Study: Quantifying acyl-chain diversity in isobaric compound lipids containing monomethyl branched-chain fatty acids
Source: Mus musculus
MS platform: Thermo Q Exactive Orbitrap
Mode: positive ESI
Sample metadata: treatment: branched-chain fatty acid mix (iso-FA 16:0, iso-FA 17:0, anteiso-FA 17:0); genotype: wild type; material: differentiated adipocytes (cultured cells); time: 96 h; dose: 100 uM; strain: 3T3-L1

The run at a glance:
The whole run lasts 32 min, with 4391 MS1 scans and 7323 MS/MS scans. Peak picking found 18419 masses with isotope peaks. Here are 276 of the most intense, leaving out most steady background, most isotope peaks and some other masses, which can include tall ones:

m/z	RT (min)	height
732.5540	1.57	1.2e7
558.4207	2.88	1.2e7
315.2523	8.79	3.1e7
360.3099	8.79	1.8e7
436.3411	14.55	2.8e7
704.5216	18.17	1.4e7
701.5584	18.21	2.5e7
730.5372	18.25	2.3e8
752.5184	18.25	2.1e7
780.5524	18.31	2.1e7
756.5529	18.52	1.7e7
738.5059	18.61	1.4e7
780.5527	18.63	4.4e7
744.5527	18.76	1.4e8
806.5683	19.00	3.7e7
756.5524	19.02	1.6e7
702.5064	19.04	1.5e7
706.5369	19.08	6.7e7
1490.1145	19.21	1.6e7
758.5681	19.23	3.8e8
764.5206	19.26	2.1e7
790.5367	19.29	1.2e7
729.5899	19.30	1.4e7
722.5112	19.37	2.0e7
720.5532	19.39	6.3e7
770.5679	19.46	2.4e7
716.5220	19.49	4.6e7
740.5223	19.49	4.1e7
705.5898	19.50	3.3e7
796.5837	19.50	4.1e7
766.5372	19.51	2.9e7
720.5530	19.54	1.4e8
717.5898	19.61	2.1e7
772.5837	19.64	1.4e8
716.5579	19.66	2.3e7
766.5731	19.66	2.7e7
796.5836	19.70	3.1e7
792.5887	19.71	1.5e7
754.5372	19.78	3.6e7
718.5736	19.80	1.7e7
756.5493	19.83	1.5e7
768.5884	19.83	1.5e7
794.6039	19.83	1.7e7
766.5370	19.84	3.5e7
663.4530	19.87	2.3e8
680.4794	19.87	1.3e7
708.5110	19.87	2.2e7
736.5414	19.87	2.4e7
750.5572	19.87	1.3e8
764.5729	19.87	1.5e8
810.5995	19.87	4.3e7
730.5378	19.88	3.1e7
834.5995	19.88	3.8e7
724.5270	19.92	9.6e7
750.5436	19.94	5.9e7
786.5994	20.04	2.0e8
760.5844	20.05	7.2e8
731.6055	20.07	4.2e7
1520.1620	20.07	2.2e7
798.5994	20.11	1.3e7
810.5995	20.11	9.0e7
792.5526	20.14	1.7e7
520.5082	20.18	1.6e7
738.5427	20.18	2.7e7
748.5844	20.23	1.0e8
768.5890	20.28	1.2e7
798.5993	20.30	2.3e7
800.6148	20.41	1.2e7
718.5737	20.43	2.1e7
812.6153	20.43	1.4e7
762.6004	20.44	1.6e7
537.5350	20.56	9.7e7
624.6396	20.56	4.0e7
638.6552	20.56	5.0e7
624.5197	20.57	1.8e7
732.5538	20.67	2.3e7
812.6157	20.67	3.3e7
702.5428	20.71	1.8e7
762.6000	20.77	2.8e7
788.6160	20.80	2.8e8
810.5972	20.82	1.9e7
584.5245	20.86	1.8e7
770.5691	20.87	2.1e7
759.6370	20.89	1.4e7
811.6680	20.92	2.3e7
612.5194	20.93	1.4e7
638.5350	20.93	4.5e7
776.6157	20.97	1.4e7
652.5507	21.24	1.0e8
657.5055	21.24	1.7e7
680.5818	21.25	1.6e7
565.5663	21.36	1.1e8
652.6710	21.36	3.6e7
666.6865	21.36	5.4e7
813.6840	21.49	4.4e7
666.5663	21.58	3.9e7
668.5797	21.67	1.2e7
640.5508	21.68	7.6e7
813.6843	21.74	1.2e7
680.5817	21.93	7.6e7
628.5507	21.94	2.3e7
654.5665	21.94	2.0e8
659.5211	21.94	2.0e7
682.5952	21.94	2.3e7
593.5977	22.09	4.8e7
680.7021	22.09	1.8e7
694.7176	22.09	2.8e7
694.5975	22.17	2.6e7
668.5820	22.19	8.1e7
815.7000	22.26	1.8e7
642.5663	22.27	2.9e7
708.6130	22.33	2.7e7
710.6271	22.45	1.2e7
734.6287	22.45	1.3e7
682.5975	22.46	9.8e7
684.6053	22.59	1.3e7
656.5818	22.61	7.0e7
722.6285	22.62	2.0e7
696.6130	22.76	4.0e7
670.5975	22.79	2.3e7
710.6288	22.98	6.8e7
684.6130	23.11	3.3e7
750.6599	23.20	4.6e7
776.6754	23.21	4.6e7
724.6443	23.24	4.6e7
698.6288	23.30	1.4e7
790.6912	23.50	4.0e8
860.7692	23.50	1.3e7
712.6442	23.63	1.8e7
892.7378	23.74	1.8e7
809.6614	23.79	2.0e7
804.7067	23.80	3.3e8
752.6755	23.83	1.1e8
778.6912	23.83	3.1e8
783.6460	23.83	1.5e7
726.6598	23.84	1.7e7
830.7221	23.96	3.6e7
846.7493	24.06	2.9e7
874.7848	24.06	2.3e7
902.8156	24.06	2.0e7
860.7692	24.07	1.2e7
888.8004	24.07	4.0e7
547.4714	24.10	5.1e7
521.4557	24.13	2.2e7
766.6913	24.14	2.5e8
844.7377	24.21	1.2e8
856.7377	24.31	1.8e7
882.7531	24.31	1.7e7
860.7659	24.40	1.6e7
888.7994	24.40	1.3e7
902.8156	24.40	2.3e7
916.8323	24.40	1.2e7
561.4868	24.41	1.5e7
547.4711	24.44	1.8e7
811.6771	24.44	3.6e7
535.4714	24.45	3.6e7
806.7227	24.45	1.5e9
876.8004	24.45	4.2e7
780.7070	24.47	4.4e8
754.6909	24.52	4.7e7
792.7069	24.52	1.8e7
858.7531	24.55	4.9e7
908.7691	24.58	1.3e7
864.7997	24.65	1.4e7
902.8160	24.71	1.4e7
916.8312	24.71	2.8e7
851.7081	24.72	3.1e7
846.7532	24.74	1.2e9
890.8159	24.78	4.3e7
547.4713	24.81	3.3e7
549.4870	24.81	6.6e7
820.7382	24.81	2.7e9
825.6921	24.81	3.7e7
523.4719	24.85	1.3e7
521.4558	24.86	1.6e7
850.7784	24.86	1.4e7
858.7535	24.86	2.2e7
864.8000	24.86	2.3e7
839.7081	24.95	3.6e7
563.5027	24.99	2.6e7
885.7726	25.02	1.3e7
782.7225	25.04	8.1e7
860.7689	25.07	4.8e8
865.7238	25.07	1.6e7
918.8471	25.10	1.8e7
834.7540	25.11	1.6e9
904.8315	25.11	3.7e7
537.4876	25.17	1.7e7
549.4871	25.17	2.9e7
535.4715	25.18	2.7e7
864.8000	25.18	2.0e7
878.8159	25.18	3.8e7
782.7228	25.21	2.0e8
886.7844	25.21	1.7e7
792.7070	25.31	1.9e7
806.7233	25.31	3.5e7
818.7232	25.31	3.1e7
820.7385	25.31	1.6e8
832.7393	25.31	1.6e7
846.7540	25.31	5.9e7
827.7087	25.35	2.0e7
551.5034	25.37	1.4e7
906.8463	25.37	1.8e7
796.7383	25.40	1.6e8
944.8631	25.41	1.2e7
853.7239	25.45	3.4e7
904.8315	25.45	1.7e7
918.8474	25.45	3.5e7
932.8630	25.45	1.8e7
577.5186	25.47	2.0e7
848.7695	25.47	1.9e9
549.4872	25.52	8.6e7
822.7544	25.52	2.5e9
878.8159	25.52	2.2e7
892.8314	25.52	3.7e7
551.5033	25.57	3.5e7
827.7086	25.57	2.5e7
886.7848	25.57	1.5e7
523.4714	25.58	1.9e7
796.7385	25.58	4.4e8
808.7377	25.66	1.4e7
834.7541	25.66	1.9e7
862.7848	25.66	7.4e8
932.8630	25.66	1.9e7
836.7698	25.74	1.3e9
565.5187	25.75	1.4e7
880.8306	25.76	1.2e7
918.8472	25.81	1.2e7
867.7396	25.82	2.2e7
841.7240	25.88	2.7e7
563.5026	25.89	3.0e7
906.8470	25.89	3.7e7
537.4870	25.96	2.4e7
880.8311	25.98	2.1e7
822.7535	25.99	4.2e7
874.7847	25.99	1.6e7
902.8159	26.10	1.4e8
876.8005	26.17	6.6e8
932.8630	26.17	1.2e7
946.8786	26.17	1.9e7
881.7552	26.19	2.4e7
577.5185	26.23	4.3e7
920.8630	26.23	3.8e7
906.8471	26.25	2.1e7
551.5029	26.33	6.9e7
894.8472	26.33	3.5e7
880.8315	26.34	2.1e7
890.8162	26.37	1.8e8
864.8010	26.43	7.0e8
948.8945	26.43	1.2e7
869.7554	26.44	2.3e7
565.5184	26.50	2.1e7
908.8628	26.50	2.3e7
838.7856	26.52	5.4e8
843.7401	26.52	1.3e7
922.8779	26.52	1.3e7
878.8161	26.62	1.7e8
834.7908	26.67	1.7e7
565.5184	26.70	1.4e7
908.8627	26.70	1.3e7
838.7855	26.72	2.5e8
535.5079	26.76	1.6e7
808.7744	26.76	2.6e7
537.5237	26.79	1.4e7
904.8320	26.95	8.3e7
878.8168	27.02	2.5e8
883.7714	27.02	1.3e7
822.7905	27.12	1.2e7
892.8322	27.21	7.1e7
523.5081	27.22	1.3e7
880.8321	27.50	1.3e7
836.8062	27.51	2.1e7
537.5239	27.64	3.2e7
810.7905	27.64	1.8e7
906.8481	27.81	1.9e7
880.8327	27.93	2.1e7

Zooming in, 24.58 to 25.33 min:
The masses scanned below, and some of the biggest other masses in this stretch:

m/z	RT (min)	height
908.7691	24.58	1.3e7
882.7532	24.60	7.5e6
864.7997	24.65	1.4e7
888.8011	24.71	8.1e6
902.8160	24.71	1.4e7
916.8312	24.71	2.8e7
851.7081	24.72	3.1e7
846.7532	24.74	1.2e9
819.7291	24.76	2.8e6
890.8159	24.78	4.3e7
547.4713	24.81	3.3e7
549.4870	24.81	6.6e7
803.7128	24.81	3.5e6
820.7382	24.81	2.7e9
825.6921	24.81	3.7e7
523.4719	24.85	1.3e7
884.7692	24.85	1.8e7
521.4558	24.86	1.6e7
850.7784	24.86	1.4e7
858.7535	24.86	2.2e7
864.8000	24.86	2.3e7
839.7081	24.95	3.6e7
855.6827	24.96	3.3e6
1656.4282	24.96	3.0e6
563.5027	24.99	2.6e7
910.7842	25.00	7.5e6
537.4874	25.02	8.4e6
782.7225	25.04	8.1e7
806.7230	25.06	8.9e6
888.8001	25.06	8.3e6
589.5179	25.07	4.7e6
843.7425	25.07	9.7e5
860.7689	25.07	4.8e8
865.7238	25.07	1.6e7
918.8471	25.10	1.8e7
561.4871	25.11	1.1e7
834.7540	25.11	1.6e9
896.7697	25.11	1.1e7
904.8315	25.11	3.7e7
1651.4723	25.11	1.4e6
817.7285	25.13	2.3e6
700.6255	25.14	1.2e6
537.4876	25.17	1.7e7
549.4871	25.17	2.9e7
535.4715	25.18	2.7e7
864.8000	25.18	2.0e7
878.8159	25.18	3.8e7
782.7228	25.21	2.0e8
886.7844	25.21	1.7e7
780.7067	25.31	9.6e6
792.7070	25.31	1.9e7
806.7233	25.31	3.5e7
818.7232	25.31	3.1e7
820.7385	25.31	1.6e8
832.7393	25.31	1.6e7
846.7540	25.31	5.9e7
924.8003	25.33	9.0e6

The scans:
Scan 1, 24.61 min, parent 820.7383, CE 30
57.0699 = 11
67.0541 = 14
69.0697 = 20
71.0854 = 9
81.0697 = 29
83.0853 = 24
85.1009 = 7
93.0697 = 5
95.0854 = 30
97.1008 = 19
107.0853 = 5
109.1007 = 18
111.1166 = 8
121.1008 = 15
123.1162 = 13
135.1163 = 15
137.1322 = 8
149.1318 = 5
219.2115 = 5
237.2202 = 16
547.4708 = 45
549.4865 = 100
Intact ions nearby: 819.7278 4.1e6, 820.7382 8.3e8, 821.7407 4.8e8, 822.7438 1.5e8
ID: triacylglycerol; TG 48:2; C51H94O6; [M+NH4]+.
Annotated peaks: 549.4865 C35H65O4+; 547.4708 C35H63O4+; 237.2202 C16H29O+; 149.1318 C11H17+; 137.1322 C10H17+; 135.1163 C10H15+; 123.1162 C9H15+; 121.1008 C9H13+; 111.1166 C8H15+; 109.1007 C8H13+; 107.0853 C8H11+; 97.1008 C7H13+; 95.0854 C7H11+; 93.0697 C7H9+; 85.1009 C6H13+; 83.0853 C6H11+; 81.0697 C6H9+; 71.0854 C5H11+; 69.0697 C5H9+; 67.0541 C5H7+; 57.0699 C4H9+

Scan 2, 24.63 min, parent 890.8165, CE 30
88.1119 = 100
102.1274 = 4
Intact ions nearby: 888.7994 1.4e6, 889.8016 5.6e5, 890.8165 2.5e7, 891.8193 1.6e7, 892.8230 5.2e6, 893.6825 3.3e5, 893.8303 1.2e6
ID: Ion formula probably C56H108NO6+. Confidence 0.90.

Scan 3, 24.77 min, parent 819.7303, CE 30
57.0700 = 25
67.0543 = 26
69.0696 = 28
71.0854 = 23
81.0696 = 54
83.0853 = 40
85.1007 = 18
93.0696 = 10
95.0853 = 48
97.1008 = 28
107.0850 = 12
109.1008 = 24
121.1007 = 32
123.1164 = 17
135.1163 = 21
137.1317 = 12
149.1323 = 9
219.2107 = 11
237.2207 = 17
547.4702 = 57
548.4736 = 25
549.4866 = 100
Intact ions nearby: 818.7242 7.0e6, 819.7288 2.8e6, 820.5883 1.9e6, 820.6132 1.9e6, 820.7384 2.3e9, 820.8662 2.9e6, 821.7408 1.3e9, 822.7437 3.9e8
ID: Fragments with one fitting formula: 149.1323 C11H17+, 137.1317 C10H17+, 135.1163 C10H15+, 123.1164 C9H15+, 121.1007 C9H13+, 109.1008 C8H13+, 107.0850 C8H11+, 97.1008 C7H13+, 95.0853 C7H11+, 93.0696 C7H9+, 85.1007 C6H13+, 83.0853 C6H11+, 81.0696 C6H9+, 71.0854 C5H11+, 69.0696 C5H9+, 67.0543 C5H7+, 57.0700 C4H9+.

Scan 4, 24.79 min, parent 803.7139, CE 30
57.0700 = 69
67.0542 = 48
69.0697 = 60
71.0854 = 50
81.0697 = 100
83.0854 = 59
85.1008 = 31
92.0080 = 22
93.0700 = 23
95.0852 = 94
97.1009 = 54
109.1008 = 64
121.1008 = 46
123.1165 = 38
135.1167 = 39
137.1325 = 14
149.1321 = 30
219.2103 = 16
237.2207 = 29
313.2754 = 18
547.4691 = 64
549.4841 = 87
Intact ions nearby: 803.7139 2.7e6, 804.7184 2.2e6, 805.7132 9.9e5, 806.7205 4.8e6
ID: Appears at about the same time as scan 1, and together they fit one molecule, C51H94O6, as [M+NH4]+ there and [M+H]+ here. That would make the ion C51H95O6+.
Annotated peaks: 547.4691 C35H63O4+; 237.2207 C16H29O+; 219.2103 C16H27+; 149.1321 C11H17+; 137.1325 C10H17+; 135.1167 C10H15+; 123.1165 C9H15+; 121.1008 C9H13+; 109.1008 C8H13+; 97.1009 C7H13+; 95.0852 C7H11+; 93.0700 C7H9+; 85.1008 C6H13+; 83.0854 C6H11+; 81.0697 C6H9+; 71.0854 C5H11+; 69.0697 C5H9+; 67.0542 C5H7+; 57.0700 C4H9+

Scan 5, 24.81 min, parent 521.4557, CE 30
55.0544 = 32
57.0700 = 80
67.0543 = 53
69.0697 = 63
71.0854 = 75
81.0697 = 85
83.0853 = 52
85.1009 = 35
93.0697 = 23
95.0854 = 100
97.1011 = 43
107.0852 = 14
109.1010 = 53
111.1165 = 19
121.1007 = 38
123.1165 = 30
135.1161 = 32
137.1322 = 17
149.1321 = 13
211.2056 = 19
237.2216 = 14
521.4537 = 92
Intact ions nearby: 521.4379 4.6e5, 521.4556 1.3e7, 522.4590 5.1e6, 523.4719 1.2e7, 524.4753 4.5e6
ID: The ion is C33H61O4+. Confidence 0.99. Class: Glycerolipids.
Annotated peaks: 521.4537 precursor; 237.2216 C16H29O+; 211.2056 C14H27O+; 149.1321 C11H17+; 137.1322 C10H17+; 135.1161 C10H15+; 123.1165 C9H15+; 121.1007 C9H13+; 111.1165 C8H15+; 109.1010 C8H13+; 107.0852 C8H11+; 97.1011 C7H13+; 95.0854 C7H11+; 93.0697 C7H9+; 85.1009 C6H13+; 83.0853 C6H11+; 81.0697 C6H9+; 71.0854 C5H11+; 69.0697 C5H9+; 67.0543 C5H7+; 57.0700 C4H9+; 55.0544 C4H7+

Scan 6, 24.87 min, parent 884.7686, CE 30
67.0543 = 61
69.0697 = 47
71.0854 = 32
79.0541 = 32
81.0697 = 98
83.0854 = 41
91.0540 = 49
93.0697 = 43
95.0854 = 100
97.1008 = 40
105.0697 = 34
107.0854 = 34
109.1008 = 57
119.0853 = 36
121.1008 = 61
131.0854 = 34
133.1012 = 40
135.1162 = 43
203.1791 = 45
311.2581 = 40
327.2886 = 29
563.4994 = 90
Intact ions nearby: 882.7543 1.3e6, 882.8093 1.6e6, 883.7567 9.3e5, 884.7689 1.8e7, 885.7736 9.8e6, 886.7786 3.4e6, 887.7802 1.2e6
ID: Lipid: TG 53:5 (C56H98O6, [M+NH4]+).
Annotated peaks: 327.2886 C20H39O3+; 311.2581 C19H35O3+; 203.1791 C15H23+; 135.1162 C10H15+; 133.1012 C10H13+; 131.0854 C10H11+; 121.1008 C9H13+; 119.0853 C9H11+; 109.1008 C8H13+; 107.0854 C8H11+; 105.0697 C8H9+; 97.1008 C7H13+; 95.0854 C7H11+; 93.0697 C7H9+; 91.0540 C7H7+; 83.0854 C6H11+; 81.0697 C6H9+; 79.0541 C6H7+; 71.0854 C5H11+; 69.0697 C5H9+; 67.0543 C5H7+

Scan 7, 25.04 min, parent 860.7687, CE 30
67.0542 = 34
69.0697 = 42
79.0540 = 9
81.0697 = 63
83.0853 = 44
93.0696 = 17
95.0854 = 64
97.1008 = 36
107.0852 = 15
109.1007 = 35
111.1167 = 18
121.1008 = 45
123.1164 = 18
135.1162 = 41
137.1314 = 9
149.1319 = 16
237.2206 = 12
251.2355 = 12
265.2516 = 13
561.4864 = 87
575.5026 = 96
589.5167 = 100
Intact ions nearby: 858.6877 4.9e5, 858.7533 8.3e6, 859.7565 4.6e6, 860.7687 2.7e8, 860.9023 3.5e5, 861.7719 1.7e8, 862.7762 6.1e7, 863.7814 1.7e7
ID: Lipid: TG 51:3 (C54H98O6, [M+NH4]+).
Annotated peaks: 589.5167 C38H69O4+; 575.5026 C37H67O4+; 561.4864 C36H65O4+; 265.2516 C18H33O+; 251.2355 C17H31O+; 237.2206 C16H29O+; 149.1319 C11H17+; 137.1314 C10H17+; 135.1162 C10H15+; 123.1164 C9H15+; 121.1008 C9H13+; 111.1167 C8H15+; 109.1007 C8H13+; 107.0852 C8H11+; 97.1008 C7H13+; 95.0854 C7H11+; 93.0696 C7H9+; 83.0853 C6H11+; 81.0697 C6H9+; 79.0540 C6H7+; 69.0697 C5H9+; 67.0542 C5H7+

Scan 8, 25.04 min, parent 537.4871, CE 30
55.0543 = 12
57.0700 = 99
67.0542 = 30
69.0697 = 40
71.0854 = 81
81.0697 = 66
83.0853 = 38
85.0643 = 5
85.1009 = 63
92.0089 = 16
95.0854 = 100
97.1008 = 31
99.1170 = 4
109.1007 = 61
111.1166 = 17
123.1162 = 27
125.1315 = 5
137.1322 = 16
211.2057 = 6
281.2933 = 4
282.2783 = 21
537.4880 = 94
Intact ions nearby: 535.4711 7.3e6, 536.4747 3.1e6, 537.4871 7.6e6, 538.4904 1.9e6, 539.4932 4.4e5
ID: The ion is C34H65O4+. Confidence 1.00. Class: Glycerolipids.
Annotated peaks: 537.4880 precursor; 211.2057 C14H27O+; 137.1322 C10H17+; 125.1315 C9H17+; 123.1162 C9H15+; 111.1166 C8H15+; 109.1007 C8H13+; 99.1170 C7H15+; 97.1008 C7H13+; 95.0854 C7H11+; 85.1009 C6H13+; 85.0643 C5H9O+; 83.0853 C6H11+; 81.0697 C6H9+; 71.0854 C5H11+; 69.0697 C5H9+; 67.0542 C5H7+; 57.0700 C4H9+; 55.0543 C4H7+

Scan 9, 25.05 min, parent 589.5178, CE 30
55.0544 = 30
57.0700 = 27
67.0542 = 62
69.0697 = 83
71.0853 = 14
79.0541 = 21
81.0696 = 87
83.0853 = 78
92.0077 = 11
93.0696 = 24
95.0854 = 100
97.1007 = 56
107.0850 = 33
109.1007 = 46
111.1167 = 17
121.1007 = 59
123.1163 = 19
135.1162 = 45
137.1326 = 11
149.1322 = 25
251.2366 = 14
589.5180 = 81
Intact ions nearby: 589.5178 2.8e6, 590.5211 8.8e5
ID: Elutes with scan 7, which has this ion among its fragments, so it may be a piece formed before the scan. Going by this scan only: The ion is C38H69O4+. Confidence 0.99. Class: Glycerolipids.
Annotated peaks: 589.5180 precursor; 251.2366 C17H31O+; 149.1322 C11H17+; 137.1326 C10H17+; 135.1162 C10H15+; 123.1163 C9H15+; 121.1007 C9H13+; 111.1167 C8H15+; 109.1007 C8H13+; 107.0850 C8H11+; 97.1007 C7H13+; 95.0854 C7H11+; 93.0696 C7H9+; 83.0853 C6H11+; 81.0696 C6H9+; 79.0541 C6H7+; 71.0853 C5H11+; 69.0697 C5H9+; 67.0542 C5H7+; 57.0700 C4H9+; 55.0544 C4H7+

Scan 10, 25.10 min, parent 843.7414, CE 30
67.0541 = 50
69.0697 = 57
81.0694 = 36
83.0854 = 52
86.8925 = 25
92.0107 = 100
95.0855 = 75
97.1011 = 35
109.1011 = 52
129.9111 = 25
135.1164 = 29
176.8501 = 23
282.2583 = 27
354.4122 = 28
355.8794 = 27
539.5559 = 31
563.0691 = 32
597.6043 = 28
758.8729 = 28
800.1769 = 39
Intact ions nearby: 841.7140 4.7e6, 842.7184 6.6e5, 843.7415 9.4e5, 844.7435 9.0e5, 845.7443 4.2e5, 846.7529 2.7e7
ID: Ion C54H99O6+, likely [M+H]+ of C54H98O6; structure open. Confidence 0.77.
Annotated peaks: 135.1164 C10H15+; 109.1011 C8H13+; 97.1011 C7H13+; 95.0855 C7H11+; 83.0854 C6H11+; 81.0694 C6H9+; 69.0697 C5H9+; 67.0541 C5H7+

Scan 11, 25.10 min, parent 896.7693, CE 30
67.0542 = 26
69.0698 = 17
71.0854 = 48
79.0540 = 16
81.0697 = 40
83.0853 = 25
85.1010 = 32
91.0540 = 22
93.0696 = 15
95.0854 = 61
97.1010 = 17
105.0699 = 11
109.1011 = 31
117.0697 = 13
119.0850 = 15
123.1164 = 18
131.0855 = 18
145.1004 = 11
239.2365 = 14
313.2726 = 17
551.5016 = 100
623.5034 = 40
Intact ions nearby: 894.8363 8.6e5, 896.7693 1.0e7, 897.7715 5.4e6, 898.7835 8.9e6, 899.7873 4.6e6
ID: [M+NH4]+ of TG 54:6, C57H98O6 (rule-based lipid annotation).
Annotated peaks: 623.5034 C41H67O4+; 551.5016 C35H67O4+; 313.2726 C19H37O3+; 239.2365 C16H31O+; 145.1004 C11H13+; 131.0855 C10H11+; 123.1164 C9H15+; 119.0850 C9H11+; 117.0697 C9H9+; 109.1011 C8H13+; 105.0699 C8H9+; 97.1010 C7H13+; 95.0854 C7H11+; 93.0696 C7H9+; 91.0540 C7H7+; 85.1010 C6H13+; 83.0853 C6H11+; 81.0697 C6H9+; 79.0540 C6H7+; 71.0854 C5H11+; 69.0698 C5H9+; 67.0542 C5H7+

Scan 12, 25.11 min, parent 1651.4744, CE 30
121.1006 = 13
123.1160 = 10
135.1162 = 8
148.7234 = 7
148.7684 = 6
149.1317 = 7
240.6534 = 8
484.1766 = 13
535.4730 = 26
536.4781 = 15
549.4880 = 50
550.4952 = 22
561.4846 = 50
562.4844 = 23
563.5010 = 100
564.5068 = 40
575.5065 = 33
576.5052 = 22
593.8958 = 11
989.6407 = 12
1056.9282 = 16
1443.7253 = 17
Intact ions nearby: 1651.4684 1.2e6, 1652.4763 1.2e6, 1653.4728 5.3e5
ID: Ion formula probably C104H196NO12+. This ion alone may not settle the call. Some main peaks are unassigned, so the spectrum may be mixed.

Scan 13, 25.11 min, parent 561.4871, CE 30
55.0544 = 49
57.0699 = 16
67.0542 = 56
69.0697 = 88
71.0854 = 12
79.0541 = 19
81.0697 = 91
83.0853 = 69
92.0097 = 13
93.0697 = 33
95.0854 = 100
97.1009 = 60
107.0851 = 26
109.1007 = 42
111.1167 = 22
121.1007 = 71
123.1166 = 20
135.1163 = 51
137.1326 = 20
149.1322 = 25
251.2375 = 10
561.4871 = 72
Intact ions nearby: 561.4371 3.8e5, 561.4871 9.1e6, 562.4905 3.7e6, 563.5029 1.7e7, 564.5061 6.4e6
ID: The ion is C36H65O4+. Confidence 1.00. Class: Glycerolipids.
Annotated peaks: 561.4871 precursor; 149.1322 C11H17+; 137.1326 C10H17+; 135.1163 C10H15+; 123.1166 C9H15+; 121.1007 C9H13+; 111.1167 C8H15+; 109.1007 C8H13+; 107.0851 C8H11+; 97.1009 C7H13+; 95.0854 C7H11+; 93.0697 C7H9+; 83.0853 C6H11+; 81.0697 C6H9+; 79.0541 C6H7+; 71.0854 C5H11+; 69.0697 C5H9+; 67.0542 C5H7+; 57.0699 C4H9+; 55.0544 C4H7+

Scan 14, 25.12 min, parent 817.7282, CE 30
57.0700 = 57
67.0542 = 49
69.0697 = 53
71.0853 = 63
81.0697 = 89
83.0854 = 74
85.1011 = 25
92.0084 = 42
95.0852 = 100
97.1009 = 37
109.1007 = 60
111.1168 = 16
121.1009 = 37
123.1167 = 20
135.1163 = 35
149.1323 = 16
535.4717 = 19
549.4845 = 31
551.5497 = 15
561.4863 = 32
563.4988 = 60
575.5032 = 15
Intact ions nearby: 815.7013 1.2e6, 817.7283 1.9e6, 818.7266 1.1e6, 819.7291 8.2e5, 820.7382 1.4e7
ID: Ion formula probably C52H97O6+.
Annotated peaks: 575.5032 C37H67O4+; 561.4863 C36H65O4+; 549.4845 C35H65O4+; 535.4717 C34H63O4+; 149.1323 C11H17+; 135.1163 C10H15+; 123.1167 C9H15+; 121.1009 C9H13+; 111.1168 C8H15+; 109.1007 C8H13+; 97.1009 C7H13+; 95.0852 C7H11+; 85.1011 C6H13+; 83.0854 C6H11+; 81.0697 C6H9+; 71.0853 C5H11+; 69.0697 C5H9+; 67.0542 C5H7+; 57.0700 C4H9+

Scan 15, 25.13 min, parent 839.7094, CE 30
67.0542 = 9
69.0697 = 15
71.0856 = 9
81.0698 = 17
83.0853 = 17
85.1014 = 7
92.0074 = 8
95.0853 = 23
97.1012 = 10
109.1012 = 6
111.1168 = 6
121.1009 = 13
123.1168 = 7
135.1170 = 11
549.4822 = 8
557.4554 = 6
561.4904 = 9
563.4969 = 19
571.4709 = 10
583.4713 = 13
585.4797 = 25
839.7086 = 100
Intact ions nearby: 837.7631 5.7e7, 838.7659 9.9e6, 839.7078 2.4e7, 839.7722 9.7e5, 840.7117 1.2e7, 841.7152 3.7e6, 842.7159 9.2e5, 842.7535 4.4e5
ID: The ion is C52H96NaO6+. Confidence 0.93. Class: Glycerolipids.
Annotated peaks: 839.7086 precursor; 571.4709 C37H63O4+; 557.4554 C36H61O4+; 549.4822 C33H66NaO4+; 135.1170 C10H15+; 123.1168 C9H15+; 121.1009 C9H13+; 111.1168 C8H15+; 109.1012 C8H13+; 97.1012 C7H13+; 95.0853 C7H11+; 85.1014 C6H13+; 83.0853 C6H11+; 81.0698 C6H9+; 71.0856 C5H11+; 69.0697 C5H9+; 67.0542 C5H7+

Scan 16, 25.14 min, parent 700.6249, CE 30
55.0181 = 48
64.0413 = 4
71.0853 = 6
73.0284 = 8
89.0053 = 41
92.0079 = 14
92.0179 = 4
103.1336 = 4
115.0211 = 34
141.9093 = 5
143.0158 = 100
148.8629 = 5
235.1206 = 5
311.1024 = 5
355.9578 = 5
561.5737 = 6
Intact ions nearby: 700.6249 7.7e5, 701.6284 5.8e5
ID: Fragments with one fitting formula: 73.0284 C3H5O2+, 71.0853 C5H11+, 55.0181 C3H3O+.

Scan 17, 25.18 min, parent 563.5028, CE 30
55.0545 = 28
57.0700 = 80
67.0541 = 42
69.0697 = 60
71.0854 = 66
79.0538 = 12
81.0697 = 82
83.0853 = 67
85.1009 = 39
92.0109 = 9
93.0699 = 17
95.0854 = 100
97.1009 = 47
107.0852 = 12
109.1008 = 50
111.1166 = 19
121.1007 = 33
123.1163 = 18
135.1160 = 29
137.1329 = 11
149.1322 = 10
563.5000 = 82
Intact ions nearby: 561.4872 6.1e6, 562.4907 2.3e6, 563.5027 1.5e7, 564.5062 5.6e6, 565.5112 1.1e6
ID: The ion is C36H67O4+. Confidence 0.99. Class: Glycerolipids.
Annotated peaks: 563.5000 precursor; 149.1322 C11H17+; 137.1329 C10H17+; 135.1160 C10H15+; 123.1163 C9H15+; 121.1007 C9H13+; 111.1166 C8H15+; 109.1008 C8H13+; 107.0852 C8H11+; 97.1009 C7H13+; 95.0854 C7H11+; 93.0699 C7H9+; 85.1009 C6H13+; 83.0853 C6H11+; 81.0697 C6H9+; 79.0538 C6H7+; 71.0854 C5H11+; 69.0697 C5H9+; 67.0541 C5H7+; 57.0700 C4H9+; 55.0545 C4H7+

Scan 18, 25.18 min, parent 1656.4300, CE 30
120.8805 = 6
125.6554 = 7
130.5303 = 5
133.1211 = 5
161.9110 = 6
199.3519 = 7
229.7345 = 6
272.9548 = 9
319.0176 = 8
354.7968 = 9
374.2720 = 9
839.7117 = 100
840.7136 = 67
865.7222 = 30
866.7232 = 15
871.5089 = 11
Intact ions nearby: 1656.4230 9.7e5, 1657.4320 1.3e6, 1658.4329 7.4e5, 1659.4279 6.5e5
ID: Elutes with scan 15, and the two masses fit one molecule, C52H96O6, as [M+Na]+ there and [2M+Na]+ here. The ion is then C104H192NaO12+.

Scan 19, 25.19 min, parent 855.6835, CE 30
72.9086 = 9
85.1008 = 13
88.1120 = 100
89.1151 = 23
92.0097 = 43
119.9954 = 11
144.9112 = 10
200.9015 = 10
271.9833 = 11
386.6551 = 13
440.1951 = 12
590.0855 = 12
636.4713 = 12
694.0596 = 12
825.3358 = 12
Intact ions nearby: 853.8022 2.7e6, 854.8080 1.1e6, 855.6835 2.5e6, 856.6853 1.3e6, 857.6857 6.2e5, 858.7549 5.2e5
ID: Elutes with scan 15, and the two masses fit one molecule, C52H96O6, as [M+Na]+ there and [M+K]+ here. The ion is then C52H96KO6+.

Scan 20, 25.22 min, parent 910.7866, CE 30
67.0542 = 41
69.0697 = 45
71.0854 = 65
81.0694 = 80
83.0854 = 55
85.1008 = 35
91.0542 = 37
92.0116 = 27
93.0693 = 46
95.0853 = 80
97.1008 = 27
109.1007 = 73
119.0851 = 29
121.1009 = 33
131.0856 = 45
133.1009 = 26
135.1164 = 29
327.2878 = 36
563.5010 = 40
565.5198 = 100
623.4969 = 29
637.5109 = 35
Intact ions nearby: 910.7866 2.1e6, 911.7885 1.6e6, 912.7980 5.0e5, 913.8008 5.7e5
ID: The ion is C58H104NO6+. Confidence 1.00. Class: Glycerolipids.
Annotated peaks: 565.5198 C39H67NO+•; 563.5010 C36H67O4+; 327.2878 C20H39O3+; 135.1164 C10H15+; 133.1009 C10H13+; 131.0856 C10H11+; 121.1009 C9H13+; 119.0851 C9H11+; 109.1007 C8H13+; 97.1008 C7H13+; 95.0853 C7H11+; 93.0693 C7H9+; 91.0542 C7H7+; 85.1008 C6H13+; 83.0854 C6H11+; 81.0694 C6H9+; 71.0854 C5H11+; 69.0697 C5H9+; 67.0542 C5H7+

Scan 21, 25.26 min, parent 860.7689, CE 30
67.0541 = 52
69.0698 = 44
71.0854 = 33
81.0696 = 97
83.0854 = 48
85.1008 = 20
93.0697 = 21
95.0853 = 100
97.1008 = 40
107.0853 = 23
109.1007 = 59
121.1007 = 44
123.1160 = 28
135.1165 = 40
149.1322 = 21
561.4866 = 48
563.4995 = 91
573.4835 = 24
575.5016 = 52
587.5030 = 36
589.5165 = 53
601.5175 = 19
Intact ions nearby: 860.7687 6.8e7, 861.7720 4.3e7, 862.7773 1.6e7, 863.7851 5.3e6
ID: [M+NH4]+ of TG 51:3, C54H98O6 (rule-based lipid annotation).
Annotated peaks: 601.5175 C39H69O4+; 589.5165 C38H69O4+; 587.5030 C38H67O4+; 575.5016 C37H67O4+; 561.4866 C36H65O4+; 149.1322 C11H17+; 135.1165 C10H15+; 123.1160 C9H15+; 121.1007 C9H13+; 109.1007 C8H13+; 107.0853 C8H11+; 97.1008 C7H13+; 95.0853 C7H11+; 93.0697 C7H9+; 85.1008 C6H13+; 83.0854 C6H11+; 81.0696 C6H9+; 71.0854 C5H11+; 69.0698 C5H9+; 67.0541 C5H7+

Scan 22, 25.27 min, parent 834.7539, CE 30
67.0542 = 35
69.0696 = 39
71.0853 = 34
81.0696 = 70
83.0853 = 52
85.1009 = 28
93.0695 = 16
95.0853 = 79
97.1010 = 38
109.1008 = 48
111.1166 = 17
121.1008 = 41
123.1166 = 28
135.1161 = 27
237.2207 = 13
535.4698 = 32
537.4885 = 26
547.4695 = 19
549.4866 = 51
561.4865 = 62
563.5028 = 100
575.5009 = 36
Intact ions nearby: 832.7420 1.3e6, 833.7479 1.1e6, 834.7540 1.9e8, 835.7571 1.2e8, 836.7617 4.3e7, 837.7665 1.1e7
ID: [M+NH4]+ of TG 49:2, C52H96O6 (rule-based lipid annotation).
Annotated peaks: 575.5009 C37H67O4+; 563.5028 C36H67O4+; 561.4865 C36H65O4+; 549.4866 C35H65O4+; 547.4695 C35H63O4+; 535.4698 C34H63O4+; 237.2207 C16H29O+; 135.1161 C10H15+; 123.1166 C9H15+; 121.1008 C9H13+; 111.1166 C8H15+; 109.1008 C8H13+; 97.1010 C7H13+; 95.0853 C7H11+; 93.0695 C7H9+; 85.1009 C6H13+; 83.0853 C6H11+; 81.0696 C6H9+; 71.0853 C5H11+; 69.0696 C5H9+; 67.0542 C5H7+

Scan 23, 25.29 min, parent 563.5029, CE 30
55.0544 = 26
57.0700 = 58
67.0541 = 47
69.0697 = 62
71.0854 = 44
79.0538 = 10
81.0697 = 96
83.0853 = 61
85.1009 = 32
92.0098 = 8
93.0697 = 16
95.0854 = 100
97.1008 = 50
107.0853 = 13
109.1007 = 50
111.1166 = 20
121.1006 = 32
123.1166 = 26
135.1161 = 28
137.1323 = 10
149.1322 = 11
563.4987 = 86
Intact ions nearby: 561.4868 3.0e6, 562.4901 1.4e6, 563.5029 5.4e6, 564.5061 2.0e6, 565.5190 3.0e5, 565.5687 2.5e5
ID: The ion is C36H67O4+. Confidence 0.99. Class: Glycerolipids.
Annotated peaks: 563.4987 precursor; 149.1322 C11H17+; 137.1323 C10H17+; 135.1161 C10H15+; 123.1166 C9H15+; 121.1006 C9H13+; 111.1166 C8H15+; 109.1007 C8H13+; 107.0853 C8H11+; 97.1008 C7H13+; 95.0854 C7H11+; 93.0697 C7H9+; 85.1009 C6H13+; 83.0853 C6H11+; 81.0697 C6H9+; 79.0538 C6H7+; 71.0854 C5H11+; 69.0697 C5H9+; 67.0541 C5H7+; 57.0700 C4H9+; 55.0544 C4H7+

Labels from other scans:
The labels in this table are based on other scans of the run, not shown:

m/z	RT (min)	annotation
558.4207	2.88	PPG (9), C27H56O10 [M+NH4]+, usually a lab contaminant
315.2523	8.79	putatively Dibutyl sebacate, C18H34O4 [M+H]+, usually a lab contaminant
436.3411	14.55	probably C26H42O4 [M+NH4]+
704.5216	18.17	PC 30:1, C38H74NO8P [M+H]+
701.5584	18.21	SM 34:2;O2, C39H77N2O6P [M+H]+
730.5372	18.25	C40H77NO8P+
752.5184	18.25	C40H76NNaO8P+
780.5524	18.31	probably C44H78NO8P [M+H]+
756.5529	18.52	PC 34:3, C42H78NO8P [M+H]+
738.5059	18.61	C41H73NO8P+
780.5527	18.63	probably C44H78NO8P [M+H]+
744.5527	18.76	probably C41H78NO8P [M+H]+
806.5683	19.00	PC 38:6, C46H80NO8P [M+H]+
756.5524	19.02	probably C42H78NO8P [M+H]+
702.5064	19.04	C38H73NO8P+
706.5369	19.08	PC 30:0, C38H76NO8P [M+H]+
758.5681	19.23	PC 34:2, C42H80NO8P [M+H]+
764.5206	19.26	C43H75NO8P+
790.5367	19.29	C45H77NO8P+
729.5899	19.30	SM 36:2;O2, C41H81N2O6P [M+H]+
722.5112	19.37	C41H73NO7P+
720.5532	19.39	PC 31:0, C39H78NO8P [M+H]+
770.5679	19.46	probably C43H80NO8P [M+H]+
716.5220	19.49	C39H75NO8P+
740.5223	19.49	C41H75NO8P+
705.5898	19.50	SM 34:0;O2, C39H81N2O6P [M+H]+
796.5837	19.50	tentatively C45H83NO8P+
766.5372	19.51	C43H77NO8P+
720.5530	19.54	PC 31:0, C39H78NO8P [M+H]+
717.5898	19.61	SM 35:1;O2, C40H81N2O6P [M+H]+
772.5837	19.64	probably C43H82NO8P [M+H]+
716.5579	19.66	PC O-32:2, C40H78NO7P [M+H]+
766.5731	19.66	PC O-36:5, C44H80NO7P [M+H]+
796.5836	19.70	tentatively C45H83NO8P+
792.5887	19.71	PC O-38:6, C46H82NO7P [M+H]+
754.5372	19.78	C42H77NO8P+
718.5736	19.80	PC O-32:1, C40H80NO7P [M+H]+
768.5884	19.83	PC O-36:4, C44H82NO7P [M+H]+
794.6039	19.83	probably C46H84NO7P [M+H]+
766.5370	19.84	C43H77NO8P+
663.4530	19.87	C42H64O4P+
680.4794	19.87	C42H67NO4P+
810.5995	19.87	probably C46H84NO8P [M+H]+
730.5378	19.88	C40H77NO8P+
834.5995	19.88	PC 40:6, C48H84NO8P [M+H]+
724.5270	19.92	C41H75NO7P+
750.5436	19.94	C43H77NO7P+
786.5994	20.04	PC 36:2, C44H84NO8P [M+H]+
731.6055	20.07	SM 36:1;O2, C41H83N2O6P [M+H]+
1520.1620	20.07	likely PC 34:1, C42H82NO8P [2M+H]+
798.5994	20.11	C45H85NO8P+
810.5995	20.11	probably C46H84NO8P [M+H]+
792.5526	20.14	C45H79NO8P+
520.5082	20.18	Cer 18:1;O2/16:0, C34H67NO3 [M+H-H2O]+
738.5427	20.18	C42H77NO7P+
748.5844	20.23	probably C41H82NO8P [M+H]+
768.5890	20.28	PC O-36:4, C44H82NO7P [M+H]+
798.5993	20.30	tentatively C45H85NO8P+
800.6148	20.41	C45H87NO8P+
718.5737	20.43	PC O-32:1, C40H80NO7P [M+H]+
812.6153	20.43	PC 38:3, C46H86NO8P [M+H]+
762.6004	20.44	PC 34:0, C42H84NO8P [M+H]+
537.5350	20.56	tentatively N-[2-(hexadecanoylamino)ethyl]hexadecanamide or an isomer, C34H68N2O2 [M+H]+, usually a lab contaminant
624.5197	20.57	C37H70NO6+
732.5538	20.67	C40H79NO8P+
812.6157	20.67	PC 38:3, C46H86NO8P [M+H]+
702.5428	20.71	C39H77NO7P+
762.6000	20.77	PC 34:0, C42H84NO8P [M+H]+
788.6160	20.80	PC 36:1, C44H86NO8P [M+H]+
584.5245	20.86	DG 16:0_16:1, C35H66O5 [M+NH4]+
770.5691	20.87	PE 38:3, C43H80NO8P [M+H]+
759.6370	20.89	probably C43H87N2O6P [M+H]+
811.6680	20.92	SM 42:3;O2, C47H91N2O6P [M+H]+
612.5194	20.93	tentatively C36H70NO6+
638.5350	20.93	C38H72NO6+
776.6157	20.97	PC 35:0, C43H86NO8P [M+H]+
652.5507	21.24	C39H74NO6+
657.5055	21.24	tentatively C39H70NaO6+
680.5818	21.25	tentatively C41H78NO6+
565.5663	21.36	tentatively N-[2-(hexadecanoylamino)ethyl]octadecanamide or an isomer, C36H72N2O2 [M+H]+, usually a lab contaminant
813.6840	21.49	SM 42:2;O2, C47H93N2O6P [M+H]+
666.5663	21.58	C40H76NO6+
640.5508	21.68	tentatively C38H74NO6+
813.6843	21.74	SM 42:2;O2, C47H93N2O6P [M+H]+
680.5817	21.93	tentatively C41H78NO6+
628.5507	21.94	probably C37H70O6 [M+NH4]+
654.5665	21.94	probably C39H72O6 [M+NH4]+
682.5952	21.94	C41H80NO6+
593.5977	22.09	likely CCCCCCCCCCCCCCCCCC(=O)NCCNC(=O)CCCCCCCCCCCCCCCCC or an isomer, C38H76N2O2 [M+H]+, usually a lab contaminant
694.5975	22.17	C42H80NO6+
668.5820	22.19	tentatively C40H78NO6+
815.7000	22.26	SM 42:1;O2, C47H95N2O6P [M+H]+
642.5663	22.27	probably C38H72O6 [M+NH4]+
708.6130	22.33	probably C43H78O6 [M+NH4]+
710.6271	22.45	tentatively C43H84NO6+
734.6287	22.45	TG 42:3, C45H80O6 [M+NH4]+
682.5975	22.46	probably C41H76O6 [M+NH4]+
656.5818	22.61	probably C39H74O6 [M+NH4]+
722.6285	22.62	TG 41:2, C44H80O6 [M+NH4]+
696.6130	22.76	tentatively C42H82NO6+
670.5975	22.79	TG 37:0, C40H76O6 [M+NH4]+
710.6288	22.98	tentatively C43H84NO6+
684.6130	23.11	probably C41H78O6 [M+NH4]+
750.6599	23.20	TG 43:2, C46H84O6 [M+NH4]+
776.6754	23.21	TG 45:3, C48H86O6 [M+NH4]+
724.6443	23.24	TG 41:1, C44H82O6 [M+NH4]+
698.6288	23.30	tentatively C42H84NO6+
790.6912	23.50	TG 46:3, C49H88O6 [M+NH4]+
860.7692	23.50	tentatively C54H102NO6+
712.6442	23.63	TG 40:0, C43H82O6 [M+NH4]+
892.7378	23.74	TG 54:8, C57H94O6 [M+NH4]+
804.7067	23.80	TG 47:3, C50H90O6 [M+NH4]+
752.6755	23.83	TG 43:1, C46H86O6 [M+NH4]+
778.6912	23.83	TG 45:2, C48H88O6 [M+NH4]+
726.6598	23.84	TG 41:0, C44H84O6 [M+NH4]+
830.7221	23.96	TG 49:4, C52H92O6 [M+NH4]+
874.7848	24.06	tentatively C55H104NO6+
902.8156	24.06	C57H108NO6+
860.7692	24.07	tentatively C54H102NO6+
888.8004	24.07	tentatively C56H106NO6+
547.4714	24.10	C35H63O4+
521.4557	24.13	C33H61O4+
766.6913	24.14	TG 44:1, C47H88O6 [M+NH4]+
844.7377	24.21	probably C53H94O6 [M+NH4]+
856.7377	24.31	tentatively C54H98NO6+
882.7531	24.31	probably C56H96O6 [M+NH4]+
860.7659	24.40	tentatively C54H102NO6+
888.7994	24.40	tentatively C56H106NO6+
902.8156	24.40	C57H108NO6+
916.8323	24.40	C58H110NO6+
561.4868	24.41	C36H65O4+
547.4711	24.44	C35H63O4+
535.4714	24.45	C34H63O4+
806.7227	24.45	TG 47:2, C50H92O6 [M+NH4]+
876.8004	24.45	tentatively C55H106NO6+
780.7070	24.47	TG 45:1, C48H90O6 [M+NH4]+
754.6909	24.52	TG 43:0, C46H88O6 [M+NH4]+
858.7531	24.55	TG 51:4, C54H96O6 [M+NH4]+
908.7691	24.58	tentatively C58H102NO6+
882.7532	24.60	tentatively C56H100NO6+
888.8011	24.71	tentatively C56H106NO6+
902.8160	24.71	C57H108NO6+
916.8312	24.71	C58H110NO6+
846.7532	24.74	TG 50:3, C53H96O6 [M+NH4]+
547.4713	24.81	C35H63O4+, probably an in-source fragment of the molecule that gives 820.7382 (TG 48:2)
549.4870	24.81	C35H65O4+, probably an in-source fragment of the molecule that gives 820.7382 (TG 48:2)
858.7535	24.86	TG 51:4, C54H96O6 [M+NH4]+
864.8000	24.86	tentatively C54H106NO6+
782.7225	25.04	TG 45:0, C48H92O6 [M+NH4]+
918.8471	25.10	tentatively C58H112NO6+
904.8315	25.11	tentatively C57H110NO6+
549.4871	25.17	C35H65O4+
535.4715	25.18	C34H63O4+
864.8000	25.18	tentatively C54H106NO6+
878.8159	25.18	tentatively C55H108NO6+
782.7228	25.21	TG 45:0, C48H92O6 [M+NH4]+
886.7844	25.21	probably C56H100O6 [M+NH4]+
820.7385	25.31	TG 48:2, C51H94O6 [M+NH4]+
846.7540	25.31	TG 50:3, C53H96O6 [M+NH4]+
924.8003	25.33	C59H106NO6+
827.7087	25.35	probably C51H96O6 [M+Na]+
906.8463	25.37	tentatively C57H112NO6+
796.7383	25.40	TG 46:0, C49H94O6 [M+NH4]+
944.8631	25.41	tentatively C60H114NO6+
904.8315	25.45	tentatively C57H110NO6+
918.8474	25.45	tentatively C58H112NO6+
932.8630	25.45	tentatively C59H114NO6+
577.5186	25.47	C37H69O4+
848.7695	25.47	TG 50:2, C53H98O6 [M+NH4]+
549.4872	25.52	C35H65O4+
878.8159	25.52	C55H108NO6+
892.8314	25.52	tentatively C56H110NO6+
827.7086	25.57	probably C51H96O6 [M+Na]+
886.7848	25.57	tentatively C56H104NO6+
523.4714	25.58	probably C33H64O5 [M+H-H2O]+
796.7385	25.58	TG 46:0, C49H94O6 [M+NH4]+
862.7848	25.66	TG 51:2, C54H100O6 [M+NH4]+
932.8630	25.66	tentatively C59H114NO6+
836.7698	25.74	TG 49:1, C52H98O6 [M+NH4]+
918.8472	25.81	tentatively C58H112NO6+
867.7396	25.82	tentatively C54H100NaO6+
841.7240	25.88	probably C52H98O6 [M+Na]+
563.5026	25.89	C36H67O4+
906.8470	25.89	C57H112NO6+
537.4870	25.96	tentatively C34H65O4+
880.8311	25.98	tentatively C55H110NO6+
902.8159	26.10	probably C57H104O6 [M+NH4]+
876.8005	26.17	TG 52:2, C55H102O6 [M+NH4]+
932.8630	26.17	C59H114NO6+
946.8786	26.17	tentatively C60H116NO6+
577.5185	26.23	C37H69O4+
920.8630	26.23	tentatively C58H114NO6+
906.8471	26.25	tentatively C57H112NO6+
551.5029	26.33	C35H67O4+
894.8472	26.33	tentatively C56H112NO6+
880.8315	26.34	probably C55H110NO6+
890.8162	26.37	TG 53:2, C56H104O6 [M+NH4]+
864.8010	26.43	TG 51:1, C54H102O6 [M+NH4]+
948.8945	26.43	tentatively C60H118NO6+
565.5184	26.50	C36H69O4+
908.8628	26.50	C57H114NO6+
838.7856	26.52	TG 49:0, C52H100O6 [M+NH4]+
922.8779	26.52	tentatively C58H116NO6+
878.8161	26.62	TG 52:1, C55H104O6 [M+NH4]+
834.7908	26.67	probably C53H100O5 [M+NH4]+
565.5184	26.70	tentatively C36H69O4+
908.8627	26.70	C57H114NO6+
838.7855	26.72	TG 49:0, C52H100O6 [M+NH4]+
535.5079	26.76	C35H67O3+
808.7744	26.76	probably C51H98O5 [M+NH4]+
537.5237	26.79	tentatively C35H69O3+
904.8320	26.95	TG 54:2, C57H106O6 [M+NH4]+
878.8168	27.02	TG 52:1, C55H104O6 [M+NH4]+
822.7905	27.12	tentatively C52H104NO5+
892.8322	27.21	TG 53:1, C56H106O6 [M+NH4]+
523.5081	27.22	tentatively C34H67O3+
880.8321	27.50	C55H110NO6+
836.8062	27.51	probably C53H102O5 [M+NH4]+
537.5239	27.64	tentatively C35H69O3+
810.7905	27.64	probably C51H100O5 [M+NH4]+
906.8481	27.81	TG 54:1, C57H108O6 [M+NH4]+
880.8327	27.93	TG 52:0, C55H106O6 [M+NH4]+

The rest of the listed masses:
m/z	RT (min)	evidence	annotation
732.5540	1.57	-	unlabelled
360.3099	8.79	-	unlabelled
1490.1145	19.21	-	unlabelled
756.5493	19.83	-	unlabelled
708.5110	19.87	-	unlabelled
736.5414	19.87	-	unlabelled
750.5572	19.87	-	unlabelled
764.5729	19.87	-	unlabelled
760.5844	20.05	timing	probably [M+H]+ of the molecule that gives 1520.1620 (likely PC 34:1)
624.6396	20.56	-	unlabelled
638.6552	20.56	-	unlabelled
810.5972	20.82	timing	probably [M+Na]+ of the molecule that gives 788.6160 (PC 36:1)
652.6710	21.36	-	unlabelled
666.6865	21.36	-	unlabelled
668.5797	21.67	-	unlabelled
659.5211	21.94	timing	probably [M+Na]+ of the molecule that gives 654.5665 (C39H72O6)
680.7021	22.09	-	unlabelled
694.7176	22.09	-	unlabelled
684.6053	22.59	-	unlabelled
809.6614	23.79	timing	probably [M+Na]+ of the molecule that gives 804.7067 (TG 47:3)
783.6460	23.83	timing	probably [M+Na]+ of the molecule that gives 778.6912 (TG 45:2)
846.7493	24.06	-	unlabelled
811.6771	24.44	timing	probably [M+Na]+ of the molecule that gives 806.7227 (TG 47:2)
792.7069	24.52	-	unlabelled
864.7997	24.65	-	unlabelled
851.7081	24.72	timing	probably [M+Na]+ of the molecule that gives 846.7532 (TG 50:3)
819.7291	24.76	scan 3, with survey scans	probably an isotope peak of 818.7244
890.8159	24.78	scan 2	tentatively C56H108NO6+
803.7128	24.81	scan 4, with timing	probably [M+H]+ of the molecule that gives 820.7382 (TG 48:2)
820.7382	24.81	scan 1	TG 48:2, C51H94O6 [M+NH4]+
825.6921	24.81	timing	probably [M+Na]+ of the molecule that gives 820.7382 (TG 48:2)
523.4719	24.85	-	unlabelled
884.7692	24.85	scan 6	TG 53:5, C56H98O6 [M+NH4]+
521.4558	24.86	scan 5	C33H61O4+
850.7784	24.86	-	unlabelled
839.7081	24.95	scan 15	C52H96NaO6+, which with 855.6827 and 1656.4282 fits [M+Na]+ of C52H96O6
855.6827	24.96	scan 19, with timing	probably [M+K]+ of the molecule that gives 839.7081 (C52H96O6)
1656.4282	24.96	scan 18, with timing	probably [2M+Na]+ of the molecule that gives 839.7081 (C52H96O6)
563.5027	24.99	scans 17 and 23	C36H67O4+
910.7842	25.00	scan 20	C58H104NO6+
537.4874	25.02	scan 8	C34H65O4+
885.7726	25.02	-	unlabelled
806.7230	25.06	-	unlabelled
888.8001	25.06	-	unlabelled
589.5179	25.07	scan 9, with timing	C38H69O4+, probably an in-source fragment of the molecule that gives 860.7689 (TG 51:3)
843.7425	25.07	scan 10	probably C54H98O6 [M+H]+
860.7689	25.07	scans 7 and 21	TG 51:3, C54H98O6 [M+NH4]+
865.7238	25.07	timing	probably [M+Na]+ of the molecule that gives 860.7689 (TG 51:3)
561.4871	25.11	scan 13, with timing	C36H65O4+, probably an in-source fragment of the molecule that gives 834.7540 (TG 49:2)
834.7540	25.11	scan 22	TG 49:2, C52H96O6 [M+NH4]+
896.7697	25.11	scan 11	TG 54:6, C57H98O6 [M+NH4]+
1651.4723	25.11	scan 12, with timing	probably [2M+NH4]+ of the molecule that gives 834.7540 (TG 49:2)
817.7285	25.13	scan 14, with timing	probably [M+H]+ of the molecule that gives 834.7540 (TG 49:2)
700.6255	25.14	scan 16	unlabelled
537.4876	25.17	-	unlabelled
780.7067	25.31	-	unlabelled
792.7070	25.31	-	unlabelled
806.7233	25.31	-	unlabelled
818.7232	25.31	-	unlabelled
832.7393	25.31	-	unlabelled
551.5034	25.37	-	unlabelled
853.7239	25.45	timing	probably [M+Na]+ of the molecule that gives 848.7695 (TG 50:2)
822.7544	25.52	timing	probably [M+NH4]+ of the molecule that gives 827.7086 (C51H96O6)
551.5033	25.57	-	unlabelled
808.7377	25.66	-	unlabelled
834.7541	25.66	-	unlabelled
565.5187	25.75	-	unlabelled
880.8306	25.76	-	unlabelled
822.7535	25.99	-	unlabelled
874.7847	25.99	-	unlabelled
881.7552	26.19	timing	probably [M+Na]+ of the molecule that gives 876.8005 (TG 52:2)
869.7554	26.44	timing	probably [M+Na]+ of the molecule that gives 864.8010 (TG 51:1)
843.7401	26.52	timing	probably [M+Na]+ of the molecule that gives 838.7856 (TG 49:0)
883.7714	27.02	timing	probably [M+Na]+ of the molecule that gives 878.8168 (TG 52:1)

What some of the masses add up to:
- At 20.07 min, 2 masses probably come from one molecule, likely PC 34:1 (C42H82NO8P): 1520.1620 [2M+H]+ and 760.5844 [M+H]+.
- At 20.80 min, 2 masses probably come from one molecule, PC 36:1 (C44H86NO8P): 788.6160 [M+H]+ and 810.5972 [M+Na]+.
- At 21.94 min, 2 masses probably come from one molecule, C39H72O6: 654.5665 [M+NH4]+ and 659.5211 [M+Na]+.
- At 23.80 min, 2 masses probably come from one molecule, TG 47:3 (C50H90O6): 804.7067 [M+NH4]+ and 809.6614 [M+Na]+.
- At 23.83 min, 2 masses probably come from one molecule, TG 45:2 (C48H88O6): 778.6912 [M+NH4]+ and 783.6460 [M+Na]+.
- At 24.45 min, 2 masses probably come from one molecule, TG 47:2 (C50H92O6): 806.7227 [M+NH4]+ and 811.6771 [M+Na]+.
- At 24.74 min, 2 masses probably come from one molecule, TG 50:3 (C53H96O6): 846.7532 [M+NH4]+ and 851.7081 [M+Na]+.
- At 24.81 min, 5 masses probably come from one molecule, TG 48:2 (C51H94O6): 820.7382 [M+NH4]+, 803.7128 [M+H]+, 825.6921 [M+Na]+, 547.4713 fragment and 549.4870 fragment.
- At 24.95 min, 3 masses probably come from one molecule, C52H96O6: 839.7081 [M+Na]+, 855.6827 [M+K]+ and 1656.4282 [2M+Na]+.
- At 25.07 min, 3 masses probably come from one molecule, TG 51:3 (C54H98O6): 860.7689 [M+NH4]+, 865.7238 [M+Na]+ and 589.5179 fragment.
- At 25.11 min, 4 masses probably come from one molecule, TG 49:2 (C52H96O6): 834.7540 [M+NH4]+, 817.7285 [M+H]+, 1651.4723 [2M+NH4]+ and 561.4871 fragment.
- At 25.47 min, 2 masses probably come from one molecule, TG 50:2 (C53H98O6): 848.7695 [M+NH4]+ and 853.7239 [M+Na]+.
- At 25.57 min, 2 masses probably come from one molecule, C51H96O6: 827.7086 [M+Na]+ and 822.7544 [M+NH4]+.
- At 26.17 min, 2 masses probably come from one molecule, TG 52:2 (C55H102O6): 876.8005 [M+NH4]+ and 881.7552 [M+Na]+.
- At 26.43 min, 2 masses probably come from one molecule, TG 51:1 (C54H102O6): 864.8010 [M+NH4]+ and 869.7554 [M+Na]+.
- At 26.52 min, 2 masses probably come from one molecule, TG 49:0 (C52H100O6): 838.7856 [M+NH4]+ and 843.7401 [M+Na]+.
- At 27.02 min, 2 masses probably come from one molecule, TG 52:1 (C55H104O6): 878.8168 [M+NH4]+ and 883.7714 [M+Na]+.